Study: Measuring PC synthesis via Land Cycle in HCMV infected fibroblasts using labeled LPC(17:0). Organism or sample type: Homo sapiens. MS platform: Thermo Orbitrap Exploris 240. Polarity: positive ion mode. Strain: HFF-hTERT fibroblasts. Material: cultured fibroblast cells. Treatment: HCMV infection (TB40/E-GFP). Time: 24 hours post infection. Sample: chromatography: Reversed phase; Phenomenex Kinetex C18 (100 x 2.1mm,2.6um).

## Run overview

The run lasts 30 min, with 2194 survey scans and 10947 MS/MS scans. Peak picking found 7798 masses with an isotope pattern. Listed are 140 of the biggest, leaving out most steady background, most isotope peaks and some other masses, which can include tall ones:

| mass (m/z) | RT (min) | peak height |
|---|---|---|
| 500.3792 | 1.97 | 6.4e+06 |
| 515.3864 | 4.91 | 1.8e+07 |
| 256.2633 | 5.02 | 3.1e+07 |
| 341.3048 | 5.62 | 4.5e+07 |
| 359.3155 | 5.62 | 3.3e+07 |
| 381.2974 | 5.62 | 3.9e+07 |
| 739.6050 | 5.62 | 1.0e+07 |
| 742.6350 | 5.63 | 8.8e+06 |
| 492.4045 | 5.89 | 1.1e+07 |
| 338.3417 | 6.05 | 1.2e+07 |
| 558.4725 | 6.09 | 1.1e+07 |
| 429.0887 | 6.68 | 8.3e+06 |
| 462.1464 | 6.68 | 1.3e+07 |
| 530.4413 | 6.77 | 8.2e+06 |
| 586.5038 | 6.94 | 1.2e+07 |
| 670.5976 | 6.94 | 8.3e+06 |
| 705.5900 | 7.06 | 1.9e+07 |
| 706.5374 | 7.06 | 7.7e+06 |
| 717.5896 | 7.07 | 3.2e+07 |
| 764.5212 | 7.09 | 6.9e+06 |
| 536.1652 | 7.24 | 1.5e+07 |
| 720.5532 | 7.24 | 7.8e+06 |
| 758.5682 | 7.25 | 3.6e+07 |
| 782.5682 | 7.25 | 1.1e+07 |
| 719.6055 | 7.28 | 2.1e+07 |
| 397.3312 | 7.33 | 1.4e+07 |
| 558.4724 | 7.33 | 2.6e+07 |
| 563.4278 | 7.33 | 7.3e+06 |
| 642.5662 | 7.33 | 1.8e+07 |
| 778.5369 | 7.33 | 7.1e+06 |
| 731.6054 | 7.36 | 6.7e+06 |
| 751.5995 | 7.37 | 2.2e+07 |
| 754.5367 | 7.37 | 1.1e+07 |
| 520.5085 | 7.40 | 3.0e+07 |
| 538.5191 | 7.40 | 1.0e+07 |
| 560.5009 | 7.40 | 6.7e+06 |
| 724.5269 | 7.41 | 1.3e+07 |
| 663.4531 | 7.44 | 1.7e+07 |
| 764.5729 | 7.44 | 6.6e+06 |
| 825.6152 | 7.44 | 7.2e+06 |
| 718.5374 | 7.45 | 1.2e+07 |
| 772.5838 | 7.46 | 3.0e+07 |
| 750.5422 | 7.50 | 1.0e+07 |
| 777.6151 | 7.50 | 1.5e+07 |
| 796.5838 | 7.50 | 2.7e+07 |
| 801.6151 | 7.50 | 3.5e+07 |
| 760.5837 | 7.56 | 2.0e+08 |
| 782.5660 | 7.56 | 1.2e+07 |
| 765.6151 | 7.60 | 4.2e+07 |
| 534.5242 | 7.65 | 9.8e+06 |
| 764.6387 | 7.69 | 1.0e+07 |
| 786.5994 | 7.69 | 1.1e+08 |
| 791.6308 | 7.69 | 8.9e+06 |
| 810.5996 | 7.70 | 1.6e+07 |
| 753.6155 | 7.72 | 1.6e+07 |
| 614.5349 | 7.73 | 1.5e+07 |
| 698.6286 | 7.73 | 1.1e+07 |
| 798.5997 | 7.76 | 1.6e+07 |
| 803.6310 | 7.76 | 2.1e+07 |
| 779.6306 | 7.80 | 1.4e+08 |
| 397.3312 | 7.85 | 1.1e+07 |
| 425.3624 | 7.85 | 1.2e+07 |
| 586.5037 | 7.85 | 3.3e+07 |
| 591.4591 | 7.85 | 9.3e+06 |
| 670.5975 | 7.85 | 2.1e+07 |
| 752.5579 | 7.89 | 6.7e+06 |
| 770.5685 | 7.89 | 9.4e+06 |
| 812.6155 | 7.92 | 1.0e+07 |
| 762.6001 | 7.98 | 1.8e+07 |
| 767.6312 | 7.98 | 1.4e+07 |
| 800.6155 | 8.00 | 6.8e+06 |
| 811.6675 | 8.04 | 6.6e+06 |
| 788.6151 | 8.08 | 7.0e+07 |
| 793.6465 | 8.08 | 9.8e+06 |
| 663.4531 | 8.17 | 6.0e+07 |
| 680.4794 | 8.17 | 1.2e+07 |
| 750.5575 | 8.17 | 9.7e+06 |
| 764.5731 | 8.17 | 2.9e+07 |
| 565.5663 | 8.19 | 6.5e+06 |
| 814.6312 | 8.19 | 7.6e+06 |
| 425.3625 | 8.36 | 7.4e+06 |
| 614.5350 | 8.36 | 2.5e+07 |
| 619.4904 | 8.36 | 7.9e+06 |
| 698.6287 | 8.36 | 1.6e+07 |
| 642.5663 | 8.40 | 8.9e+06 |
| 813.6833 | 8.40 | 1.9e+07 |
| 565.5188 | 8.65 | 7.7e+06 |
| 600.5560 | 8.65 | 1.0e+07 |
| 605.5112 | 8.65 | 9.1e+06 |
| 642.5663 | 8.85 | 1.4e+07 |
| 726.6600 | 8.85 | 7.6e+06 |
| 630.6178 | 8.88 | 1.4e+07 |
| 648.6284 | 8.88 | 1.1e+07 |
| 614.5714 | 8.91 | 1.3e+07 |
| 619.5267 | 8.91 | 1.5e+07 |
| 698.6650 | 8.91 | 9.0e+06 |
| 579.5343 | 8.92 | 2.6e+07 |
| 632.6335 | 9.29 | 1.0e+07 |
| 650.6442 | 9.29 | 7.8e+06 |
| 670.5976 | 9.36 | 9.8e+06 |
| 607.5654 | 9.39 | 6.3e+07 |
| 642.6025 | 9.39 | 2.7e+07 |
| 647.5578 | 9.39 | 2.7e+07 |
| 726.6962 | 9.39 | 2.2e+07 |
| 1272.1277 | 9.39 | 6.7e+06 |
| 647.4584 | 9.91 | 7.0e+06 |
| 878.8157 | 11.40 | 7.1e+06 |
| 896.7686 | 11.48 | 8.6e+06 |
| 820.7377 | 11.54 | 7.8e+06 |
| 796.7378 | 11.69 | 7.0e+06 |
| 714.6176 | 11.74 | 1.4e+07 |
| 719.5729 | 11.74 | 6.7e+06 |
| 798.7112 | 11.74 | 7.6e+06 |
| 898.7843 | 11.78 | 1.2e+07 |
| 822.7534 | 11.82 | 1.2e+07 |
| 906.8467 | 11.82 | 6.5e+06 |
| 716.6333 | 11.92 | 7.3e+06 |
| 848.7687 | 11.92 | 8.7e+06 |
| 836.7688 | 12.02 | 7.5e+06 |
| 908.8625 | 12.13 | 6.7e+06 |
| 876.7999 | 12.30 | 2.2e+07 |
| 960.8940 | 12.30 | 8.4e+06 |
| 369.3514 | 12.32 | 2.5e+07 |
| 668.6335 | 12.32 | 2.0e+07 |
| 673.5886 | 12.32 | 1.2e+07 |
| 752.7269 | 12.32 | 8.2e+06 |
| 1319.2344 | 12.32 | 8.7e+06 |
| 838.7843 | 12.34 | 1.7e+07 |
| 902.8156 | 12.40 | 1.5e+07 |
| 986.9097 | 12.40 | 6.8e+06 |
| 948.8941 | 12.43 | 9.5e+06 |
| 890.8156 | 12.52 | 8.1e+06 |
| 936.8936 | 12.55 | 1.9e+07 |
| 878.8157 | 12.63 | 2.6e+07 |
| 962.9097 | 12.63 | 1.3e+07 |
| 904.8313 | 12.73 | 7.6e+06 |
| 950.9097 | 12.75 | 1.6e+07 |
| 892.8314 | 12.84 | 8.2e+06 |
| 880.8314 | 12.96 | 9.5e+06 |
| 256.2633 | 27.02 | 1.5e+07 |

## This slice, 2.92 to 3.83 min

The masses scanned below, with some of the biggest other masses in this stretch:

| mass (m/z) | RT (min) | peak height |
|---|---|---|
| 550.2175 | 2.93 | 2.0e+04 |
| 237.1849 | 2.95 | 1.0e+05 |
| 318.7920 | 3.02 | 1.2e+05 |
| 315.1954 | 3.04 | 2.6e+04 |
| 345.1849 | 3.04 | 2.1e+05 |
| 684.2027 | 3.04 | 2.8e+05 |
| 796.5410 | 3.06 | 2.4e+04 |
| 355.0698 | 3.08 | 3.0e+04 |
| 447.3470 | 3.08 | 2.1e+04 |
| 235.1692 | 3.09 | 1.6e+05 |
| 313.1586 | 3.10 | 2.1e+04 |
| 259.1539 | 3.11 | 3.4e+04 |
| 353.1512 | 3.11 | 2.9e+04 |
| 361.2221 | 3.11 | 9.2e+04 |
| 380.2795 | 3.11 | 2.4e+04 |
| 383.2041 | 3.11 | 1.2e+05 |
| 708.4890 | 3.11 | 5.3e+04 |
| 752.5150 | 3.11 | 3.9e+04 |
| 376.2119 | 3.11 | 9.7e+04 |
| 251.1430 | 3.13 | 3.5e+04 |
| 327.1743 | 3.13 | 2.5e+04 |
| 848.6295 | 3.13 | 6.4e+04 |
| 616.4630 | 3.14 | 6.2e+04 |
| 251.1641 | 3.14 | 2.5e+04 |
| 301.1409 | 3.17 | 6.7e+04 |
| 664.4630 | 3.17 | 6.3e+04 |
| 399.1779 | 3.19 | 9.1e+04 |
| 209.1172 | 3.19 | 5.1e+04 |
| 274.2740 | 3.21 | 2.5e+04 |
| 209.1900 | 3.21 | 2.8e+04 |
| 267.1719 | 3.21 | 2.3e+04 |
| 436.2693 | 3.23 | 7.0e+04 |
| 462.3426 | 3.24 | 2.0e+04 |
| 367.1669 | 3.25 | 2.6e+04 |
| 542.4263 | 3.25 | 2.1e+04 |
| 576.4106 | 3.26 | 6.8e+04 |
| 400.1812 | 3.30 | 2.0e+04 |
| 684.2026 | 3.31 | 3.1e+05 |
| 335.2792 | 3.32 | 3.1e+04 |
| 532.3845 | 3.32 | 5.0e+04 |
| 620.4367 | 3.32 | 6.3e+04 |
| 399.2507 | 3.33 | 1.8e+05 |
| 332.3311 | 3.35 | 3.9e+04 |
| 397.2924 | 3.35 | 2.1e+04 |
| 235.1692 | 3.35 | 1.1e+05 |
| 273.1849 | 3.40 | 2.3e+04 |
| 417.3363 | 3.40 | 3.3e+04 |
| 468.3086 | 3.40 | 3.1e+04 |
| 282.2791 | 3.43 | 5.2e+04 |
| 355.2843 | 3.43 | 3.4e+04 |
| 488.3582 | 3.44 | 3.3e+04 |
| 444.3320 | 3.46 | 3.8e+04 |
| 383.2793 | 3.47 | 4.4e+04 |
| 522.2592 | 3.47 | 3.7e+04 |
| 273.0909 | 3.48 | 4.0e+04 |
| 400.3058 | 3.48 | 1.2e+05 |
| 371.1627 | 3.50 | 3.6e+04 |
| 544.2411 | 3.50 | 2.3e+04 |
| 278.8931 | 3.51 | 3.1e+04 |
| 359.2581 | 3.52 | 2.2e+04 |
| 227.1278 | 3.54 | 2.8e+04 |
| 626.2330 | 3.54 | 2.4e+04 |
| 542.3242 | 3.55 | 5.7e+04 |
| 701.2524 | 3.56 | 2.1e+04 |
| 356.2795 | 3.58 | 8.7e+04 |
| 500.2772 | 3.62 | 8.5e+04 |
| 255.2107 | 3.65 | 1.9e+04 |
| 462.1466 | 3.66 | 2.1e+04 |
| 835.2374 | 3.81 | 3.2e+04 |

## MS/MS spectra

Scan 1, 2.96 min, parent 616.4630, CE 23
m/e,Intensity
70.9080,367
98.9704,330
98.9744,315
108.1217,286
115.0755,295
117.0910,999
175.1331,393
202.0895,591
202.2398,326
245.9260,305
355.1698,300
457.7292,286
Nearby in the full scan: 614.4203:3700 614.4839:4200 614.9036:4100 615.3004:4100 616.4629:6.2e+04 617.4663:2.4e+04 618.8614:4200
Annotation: Composition C30H66NO11+; not identified further. A better scan would help confirm this. Some main peaks are unassigned, so the spectrum may be mixed.

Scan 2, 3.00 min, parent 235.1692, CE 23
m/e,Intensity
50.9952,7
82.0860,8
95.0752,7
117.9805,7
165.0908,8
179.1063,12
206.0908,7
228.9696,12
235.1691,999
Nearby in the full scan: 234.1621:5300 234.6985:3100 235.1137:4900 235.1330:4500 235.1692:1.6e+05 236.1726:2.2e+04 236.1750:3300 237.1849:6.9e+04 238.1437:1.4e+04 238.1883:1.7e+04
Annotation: Ion formula probably C15H23O2+.

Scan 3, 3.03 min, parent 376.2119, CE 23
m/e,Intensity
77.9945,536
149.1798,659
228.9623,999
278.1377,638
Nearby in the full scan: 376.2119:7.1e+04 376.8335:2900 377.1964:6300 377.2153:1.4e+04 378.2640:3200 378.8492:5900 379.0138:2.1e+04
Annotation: Ion formula probably C21H30NO5+. This ion alone may not settle the call. Some main peaks are unassigned, so the spectrum may be mixed.

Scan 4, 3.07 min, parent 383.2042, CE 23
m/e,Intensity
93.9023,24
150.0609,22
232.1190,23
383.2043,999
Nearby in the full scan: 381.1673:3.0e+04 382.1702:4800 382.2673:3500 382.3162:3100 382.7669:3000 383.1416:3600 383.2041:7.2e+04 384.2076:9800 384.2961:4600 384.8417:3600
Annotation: Ion formula probably C18H32NaO7+. A better scan would help confirm this.

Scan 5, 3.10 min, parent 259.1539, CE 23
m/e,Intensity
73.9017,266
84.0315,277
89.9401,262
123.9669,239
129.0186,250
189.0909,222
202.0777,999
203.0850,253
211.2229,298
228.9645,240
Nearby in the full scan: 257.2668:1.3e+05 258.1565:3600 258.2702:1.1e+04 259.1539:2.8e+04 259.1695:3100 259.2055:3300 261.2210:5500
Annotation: Composition C13H23O5+; not identified further. A better scan would help confirm this. Some main peaks are unassigned, so the spectrum may be mixed.

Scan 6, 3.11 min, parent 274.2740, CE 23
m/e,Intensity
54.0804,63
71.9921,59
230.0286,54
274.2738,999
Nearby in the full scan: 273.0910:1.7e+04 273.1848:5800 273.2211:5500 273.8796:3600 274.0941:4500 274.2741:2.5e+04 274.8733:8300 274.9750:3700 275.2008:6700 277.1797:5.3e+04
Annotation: Ion formula probably C16H36NO2+.

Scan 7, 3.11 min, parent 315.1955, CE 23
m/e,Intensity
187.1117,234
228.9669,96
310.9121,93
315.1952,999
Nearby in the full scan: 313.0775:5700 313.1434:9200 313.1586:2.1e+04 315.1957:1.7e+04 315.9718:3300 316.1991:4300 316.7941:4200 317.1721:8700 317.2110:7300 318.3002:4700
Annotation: Ion formula probably C20H27O3+.
Chance of each structure for C20H26O3 [M+H]+: CC(C)c1ccc2c(c1)C(=O)CC1C(C)(C(=O)O)CCCC21C 0.26 | CCC1(CC=C2CCCc3cc(OC)ccc32)C(=O)CCC1O 0.04 | none of these 0.70
Assigned peaks: 315.1952 = C20H27O3+ precursor | 187.1117 = C13H15O+

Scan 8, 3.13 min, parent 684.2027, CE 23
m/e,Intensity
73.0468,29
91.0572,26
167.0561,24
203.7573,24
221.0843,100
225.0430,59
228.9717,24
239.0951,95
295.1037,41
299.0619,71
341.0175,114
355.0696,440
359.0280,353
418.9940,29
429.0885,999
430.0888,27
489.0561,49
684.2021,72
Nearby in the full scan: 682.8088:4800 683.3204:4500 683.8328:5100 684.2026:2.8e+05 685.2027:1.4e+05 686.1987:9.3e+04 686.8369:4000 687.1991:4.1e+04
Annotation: Likely siloxane background ion.

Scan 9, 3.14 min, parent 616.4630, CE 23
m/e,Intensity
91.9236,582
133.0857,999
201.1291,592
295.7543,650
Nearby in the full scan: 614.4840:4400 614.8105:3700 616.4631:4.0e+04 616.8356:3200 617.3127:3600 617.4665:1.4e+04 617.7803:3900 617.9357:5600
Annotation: Composition C30H66NO11+; not identified further. A better scan would help confirm this.

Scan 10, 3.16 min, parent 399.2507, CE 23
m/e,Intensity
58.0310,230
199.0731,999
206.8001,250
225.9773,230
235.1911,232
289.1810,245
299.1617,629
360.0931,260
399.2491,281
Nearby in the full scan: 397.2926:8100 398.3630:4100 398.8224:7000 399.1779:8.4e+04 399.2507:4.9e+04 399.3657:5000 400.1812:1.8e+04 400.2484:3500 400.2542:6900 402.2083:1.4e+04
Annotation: [M+H]+ of C18H39O7P; best candidate, uncertain: Tri(butoxyethyl)phosphate, CCCCOCCOP(=O)(OCCOCCCC)OCCOCCCC. Likely class: Organic phosphoric acids and derivatives. The spectrum may be mixed.
Chance of each structure for C18H39O7P [M+H]+: Tri(butoxyethyl)phosphate, CCCCOCCOP(=O)(OCCOCCCC)OCCOCCCC 0.65 | tris[1-(2-methylpropoxy)ethyl] phosphate, CC(C)COC(C)OP(=O)(OC(C)OCC(C)C)OC(C)OCC(C)C 0.05 | tris(1-propoxypropyl) phosphate, CCCOC(CC)OP(=O)(OC(CC)OCCC)OC(CC)OCCC 0.04 | none of these 0.26
Assigned peaks: 399.2491 = C18H40O7P+ precursor | 299.1617 = C12H28O6P+ | 235.1911 = C12H27O4+ | 199.0731 = C6H16O5P+

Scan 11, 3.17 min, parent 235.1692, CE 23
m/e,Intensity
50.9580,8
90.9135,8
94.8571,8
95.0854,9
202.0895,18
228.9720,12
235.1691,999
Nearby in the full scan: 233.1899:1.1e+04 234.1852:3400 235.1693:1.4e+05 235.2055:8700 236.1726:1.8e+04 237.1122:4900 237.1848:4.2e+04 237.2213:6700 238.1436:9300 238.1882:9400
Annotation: Ion formula probably C15H23O2+. A better scan would help confirm this.

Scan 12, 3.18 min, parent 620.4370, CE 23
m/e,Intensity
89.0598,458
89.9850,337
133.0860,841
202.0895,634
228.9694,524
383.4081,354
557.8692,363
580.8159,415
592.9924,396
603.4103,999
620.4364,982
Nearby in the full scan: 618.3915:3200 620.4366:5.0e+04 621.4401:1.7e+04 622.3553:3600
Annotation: Composition C32H62NO10+; not identified further. A better scan would help confirm this.

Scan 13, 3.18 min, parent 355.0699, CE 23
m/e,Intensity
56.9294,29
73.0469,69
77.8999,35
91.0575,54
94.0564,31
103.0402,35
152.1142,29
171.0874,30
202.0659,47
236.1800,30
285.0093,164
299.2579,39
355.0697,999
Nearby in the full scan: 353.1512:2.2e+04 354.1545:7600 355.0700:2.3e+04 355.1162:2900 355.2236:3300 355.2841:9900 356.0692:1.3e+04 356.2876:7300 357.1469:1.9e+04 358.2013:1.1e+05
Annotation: Likely siloxane background ion. A better scan would help confirm this.

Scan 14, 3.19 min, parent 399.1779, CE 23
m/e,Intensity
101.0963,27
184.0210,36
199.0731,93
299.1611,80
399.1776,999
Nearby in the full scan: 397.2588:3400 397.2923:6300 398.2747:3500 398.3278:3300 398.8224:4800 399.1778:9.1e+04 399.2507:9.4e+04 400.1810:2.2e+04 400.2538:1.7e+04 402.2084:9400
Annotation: Ion formula probably C21H28NaO6+. The spectrum may be mixed.
Assigned peaks: 399.1776 = C21H28NaO6+ precursor | 299.1611 = C17H24NaO3+ | 199.0731 = C11H12NaO2+ | 101.0963 = C6H13O+

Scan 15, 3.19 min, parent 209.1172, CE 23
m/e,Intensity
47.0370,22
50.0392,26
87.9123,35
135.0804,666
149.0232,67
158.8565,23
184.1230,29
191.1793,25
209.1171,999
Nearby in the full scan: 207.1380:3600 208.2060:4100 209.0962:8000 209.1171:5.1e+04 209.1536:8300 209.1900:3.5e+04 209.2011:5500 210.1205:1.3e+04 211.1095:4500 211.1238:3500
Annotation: Ion formula probably C12H17O3+. The spectrum may be mixed.
Assigned peaks: 209.1171 = C12H17O3+ precursor | 135.0804 = C9H11O+ loss of C3H6O2

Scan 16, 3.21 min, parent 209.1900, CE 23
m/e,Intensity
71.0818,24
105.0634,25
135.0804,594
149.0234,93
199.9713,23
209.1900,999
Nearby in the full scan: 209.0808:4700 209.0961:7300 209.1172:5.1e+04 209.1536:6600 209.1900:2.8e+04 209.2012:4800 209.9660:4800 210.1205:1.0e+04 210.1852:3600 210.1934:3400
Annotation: Ion formula probably C14H25O+. A better scan would help confirm this. The spectrum may be mixed.

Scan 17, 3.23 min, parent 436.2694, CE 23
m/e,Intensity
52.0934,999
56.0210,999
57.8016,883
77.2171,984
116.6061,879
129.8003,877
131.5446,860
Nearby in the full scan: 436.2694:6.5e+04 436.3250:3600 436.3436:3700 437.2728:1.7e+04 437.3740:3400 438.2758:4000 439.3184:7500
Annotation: Ion formula probably C24H38NO6+. This ion alone may not settle the call. Some main peaks are unassigned, so the spectrum may be mixed.

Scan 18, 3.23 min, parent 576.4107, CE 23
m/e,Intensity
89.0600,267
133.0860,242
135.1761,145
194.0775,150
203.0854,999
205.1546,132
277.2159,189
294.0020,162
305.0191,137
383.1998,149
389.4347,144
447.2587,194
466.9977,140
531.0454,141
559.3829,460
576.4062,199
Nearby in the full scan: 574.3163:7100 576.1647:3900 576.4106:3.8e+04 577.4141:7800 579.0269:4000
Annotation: Likely formula C30H54O9 ([M+NH4]+, ion C30H58NO9+). A better scan would help confirm this.
Chance of each structure for C30H54O9 [M+NH4]+: Anapoe-X-114, CC(C)(C)CC(C)(C)c1ccc(OCCOCCOCCOCCOCCOCCOCCOCCO)cc1 0.44 | CCCCCCCCc1ccc(OCCOCCOCCOCCOCCOCCOCCOCCO)cc1 0.03 | none of these 0.53
Assigned peaks: 576.4062 = C30H58NO9+ precursor | 559.3829 = C30H55O9+ loss of NH3 | 447.2587 = C22H39O9+ | 277.2159 = C18H29O2+ | 203.0854 = C16H11+ | 133.0860 = C6H13O3+ | 89.0600 = C4H9O2+

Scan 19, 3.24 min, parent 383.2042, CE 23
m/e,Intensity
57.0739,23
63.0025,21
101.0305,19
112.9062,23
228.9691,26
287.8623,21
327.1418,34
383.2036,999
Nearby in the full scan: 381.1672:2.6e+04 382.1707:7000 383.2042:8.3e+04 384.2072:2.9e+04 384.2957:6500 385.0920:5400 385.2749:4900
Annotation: Ion formula probably C18H32NaO7+. A better scan would help confirm this.

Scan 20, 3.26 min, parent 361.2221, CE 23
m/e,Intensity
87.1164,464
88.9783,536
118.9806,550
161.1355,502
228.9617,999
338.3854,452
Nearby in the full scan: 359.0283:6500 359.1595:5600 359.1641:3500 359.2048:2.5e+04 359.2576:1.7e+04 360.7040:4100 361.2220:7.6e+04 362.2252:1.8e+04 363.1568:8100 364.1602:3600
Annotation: Ion formula probably C18H33O7+. A better scan would help confirm this. Some main peaks are unassigned, so the spectrum may be mixed.

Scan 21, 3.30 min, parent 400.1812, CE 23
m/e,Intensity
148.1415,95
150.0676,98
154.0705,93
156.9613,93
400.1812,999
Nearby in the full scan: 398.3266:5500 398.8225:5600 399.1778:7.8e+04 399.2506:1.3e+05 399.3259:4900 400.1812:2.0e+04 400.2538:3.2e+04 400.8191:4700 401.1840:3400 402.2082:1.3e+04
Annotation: Ion formula probably C21H28NaO6+. The selected precursor is its M+1 isotope peak. The spectrum may be mixed.

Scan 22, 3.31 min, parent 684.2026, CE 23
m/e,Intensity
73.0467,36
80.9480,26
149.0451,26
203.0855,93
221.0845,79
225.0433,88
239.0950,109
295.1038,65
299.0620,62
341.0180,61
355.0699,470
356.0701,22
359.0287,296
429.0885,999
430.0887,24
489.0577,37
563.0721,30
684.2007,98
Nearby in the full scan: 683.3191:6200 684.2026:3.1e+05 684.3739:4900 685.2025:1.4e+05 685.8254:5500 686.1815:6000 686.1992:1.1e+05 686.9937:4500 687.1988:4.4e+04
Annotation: Likely siloxane background ion.

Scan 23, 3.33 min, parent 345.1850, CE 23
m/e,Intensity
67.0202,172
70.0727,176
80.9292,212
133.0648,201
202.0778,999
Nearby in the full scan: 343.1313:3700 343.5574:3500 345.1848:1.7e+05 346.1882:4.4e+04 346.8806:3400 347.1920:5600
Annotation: Ion formula probably C24H25O2+. A better scan would help confirm this.
Assigned peaks: 202.0778 = C16H10+• | 133.0648 = C9H9O+

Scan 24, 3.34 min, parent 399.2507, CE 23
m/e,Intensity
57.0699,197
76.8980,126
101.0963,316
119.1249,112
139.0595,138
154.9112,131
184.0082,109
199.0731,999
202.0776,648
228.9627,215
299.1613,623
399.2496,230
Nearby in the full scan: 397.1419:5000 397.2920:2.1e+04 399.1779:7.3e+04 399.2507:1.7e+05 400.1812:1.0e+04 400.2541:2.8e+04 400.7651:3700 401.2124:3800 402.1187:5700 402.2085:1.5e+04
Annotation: Likely Tri(butoxyethyl)phosphate, CCCCOCCOP(=O)(OCCOCCCC)OCCOCCCC (C18H39O7P, [M+H]+).
Chance of each structure for C18H39O7P [M+H]+: Tri(butoxyethyl)phosphate, CCCCOCCOP(=O)(OCCOCCCC)OCCOCCCC 0.77 | tris[2-(2-methylpropoxy)ethyl] phosphate, CC(C)COCCOP(=O)(OCCOCC(C)C)OCCOCC(C)C 0.03 | none of these 0.20
Assigned peaks: 399.2496 = C18H40O7P+ precursor | 299.1613 = C12H28O6P+ (*OP(=O)(OCCOCCCC)OCCOCCCC) | 199.0731 = C6H16O5P+ | 101.0963 = C6H13O+ (*CCOCCCC) | 57.0699 = C4H9+ (*CCCC)

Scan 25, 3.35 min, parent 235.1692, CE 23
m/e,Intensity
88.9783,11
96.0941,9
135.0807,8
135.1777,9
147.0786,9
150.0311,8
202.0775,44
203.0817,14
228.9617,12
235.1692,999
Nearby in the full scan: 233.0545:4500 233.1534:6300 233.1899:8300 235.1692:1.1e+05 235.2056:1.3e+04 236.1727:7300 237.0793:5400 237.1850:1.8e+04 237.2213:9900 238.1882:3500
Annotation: Ion formula probably C15H23O2+. A better scan would help confirm this.

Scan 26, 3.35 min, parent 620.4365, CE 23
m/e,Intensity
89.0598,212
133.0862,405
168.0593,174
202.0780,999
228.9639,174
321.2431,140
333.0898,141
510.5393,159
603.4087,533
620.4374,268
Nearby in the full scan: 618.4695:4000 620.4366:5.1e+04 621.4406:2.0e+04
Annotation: Ion formula probably C32H62NO10+. A better scan would help confirm this.
Chance of each structure for C32H58O10 [M+NH4]+: CCCCCCCCc1ccc(OCCOCCOCCOCCOCCOCCOCCOCCOCCO)cc1 0.29 | none of these 0.71
Assigned peaks: 620.4374 = C32H62NO10+ precursor | 603.4087 = C32H59O10+ loss of NH3 | 321.2431 = C20H33O3+ | 202.0780 = C16H10+• | 133.0862 = C6H13O3+ | 89.0598 = C4H9O2+

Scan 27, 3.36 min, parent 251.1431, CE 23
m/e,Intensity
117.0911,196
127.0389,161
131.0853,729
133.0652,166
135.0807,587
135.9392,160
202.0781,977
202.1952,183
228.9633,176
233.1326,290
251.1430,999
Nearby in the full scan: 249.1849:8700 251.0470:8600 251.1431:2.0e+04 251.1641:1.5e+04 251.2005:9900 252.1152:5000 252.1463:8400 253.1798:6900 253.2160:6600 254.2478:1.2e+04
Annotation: Likely formula C18H18O ([M+H]+, ion C18H19O+). The spectrum may be mixed.

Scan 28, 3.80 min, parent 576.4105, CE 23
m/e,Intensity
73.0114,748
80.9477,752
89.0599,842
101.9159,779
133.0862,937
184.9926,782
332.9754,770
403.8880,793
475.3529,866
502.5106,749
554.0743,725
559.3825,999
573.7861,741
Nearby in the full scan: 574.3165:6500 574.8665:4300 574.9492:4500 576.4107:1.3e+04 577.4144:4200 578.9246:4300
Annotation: Composition C30H58NO9+; not identified further. A better scan would help confirm this. Some main peaks are unassigned, so the spectrum may be mixed.

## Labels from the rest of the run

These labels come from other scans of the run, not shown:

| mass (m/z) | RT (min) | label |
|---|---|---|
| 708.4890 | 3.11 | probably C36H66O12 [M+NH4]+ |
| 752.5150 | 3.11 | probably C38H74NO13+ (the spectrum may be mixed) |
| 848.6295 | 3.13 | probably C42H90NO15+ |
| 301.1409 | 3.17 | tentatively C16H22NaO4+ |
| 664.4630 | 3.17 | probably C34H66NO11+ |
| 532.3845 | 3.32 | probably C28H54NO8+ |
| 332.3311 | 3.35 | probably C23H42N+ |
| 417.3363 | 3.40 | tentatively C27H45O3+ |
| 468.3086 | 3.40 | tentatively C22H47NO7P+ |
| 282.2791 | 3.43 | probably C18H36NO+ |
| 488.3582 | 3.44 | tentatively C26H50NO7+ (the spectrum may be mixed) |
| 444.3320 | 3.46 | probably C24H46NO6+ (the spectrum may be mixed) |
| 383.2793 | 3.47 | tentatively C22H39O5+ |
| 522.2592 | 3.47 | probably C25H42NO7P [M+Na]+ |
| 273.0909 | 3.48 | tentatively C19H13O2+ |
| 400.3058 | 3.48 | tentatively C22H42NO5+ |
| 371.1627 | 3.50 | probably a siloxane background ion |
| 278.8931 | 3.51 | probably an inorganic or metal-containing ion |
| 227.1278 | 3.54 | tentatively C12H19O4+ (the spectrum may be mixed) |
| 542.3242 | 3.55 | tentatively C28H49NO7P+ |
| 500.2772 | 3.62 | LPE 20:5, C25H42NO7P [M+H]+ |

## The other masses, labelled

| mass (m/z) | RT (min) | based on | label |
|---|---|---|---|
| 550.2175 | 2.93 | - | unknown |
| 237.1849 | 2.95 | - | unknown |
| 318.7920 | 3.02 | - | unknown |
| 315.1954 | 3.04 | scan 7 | tentatively C20H27O3+ |
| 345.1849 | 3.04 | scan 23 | tentatively C24H25O2+ |
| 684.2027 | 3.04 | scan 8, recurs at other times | probably a siloxane background ion (perhaps background, or a peak's tail) |
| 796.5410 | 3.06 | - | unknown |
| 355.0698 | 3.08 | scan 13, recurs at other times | probably a siloxane background ion (perhaps background, or a peak's tail) |
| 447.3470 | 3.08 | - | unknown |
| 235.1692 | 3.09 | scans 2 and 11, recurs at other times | tentatively C15H23O2+ (perhaps background, or a peak's tail) |
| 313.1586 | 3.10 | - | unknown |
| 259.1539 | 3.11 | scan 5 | probably C13H23O5+ (the spectrum may be mixed) |
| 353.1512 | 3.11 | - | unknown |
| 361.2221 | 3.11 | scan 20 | tentatively C18H33O7+ (the spectrum may be mixed) |
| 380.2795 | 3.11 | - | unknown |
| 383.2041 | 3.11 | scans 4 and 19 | tentatively C18H32NaO7+ |
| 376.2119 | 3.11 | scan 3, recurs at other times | tentatively C21H30NO5+ (the spectrum may be mixed) (perhaps background, or a peak's tail) |
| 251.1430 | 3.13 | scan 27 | probably C18H18O [M+H]+ (the spectrum may be mixed) |
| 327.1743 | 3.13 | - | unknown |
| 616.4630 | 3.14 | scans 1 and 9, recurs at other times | probably C30H66NO11+ (the spectrum may be mixed) (perhaps background, or a peak's tail) |
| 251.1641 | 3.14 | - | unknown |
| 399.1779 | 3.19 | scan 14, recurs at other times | tentatively C21H28NaO6+ (the spectrum may be mixed) (perhaps background, or a peak's tail) |
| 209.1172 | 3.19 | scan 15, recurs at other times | tentatively C12H17O3+ (the spectrum may be mixed) (perhaps background, or a peak's tail) |
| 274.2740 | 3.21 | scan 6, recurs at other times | tentatively C16H36NO2+ (perhaps background, or a peak's tail) |
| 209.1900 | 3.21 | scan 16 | tentatively C14H25O+ (the spectrum may be mixed) |
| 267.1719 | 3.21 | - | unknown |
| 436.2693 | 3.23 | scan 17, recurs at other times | tentatively C24H38NO6+ (the spectrum may be mixed) (perhaps background, or a peak's tail) |
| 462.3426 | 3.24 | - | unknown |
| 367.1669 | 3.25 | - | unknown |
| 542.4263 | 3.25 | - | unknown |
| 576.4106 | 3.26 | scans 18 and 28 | probably C30H54O9 [M+NH4]+ |
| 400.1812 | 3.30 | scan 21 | perhaps an isotope peak of C21H28NaO6+ |
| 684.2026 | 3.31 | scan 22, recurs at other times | probably a siloxane background ion (perhaps background, or a peak's tail) |
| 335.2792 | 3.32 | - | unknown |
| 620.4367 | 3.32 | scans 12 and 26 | probably C32H62NO10+ |
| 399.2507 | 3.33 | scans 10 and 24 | likely Tri(butoxyethyl)phosphate, C18H39O7P [M+H]+, usually a lab contaminant |
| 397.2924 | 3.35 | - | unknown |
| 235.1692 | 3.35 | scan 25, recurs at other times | tentatively C15H23O2+ (perhaps background, or a peak's tail) |
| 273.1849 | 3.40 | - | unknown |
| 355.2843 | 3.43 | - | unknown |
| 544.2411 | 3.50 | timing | probably [M+2Na-H]+ of the molecule that gives 522.2592 (C25H42NO7P) |
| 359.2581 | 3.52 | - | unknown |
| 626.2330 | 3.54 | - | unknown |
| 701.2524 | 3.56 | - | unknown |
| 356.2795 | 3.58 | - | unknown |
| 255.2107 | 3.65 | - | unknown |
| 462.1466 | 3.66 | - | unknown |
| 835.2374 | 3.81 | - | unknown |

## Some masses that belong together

- At 3.47 min, 2 masses probably come from one molecule, C25H42NO7P: 522.2592 [M+Na]+ and 544.2411 [M+2Na-H]+.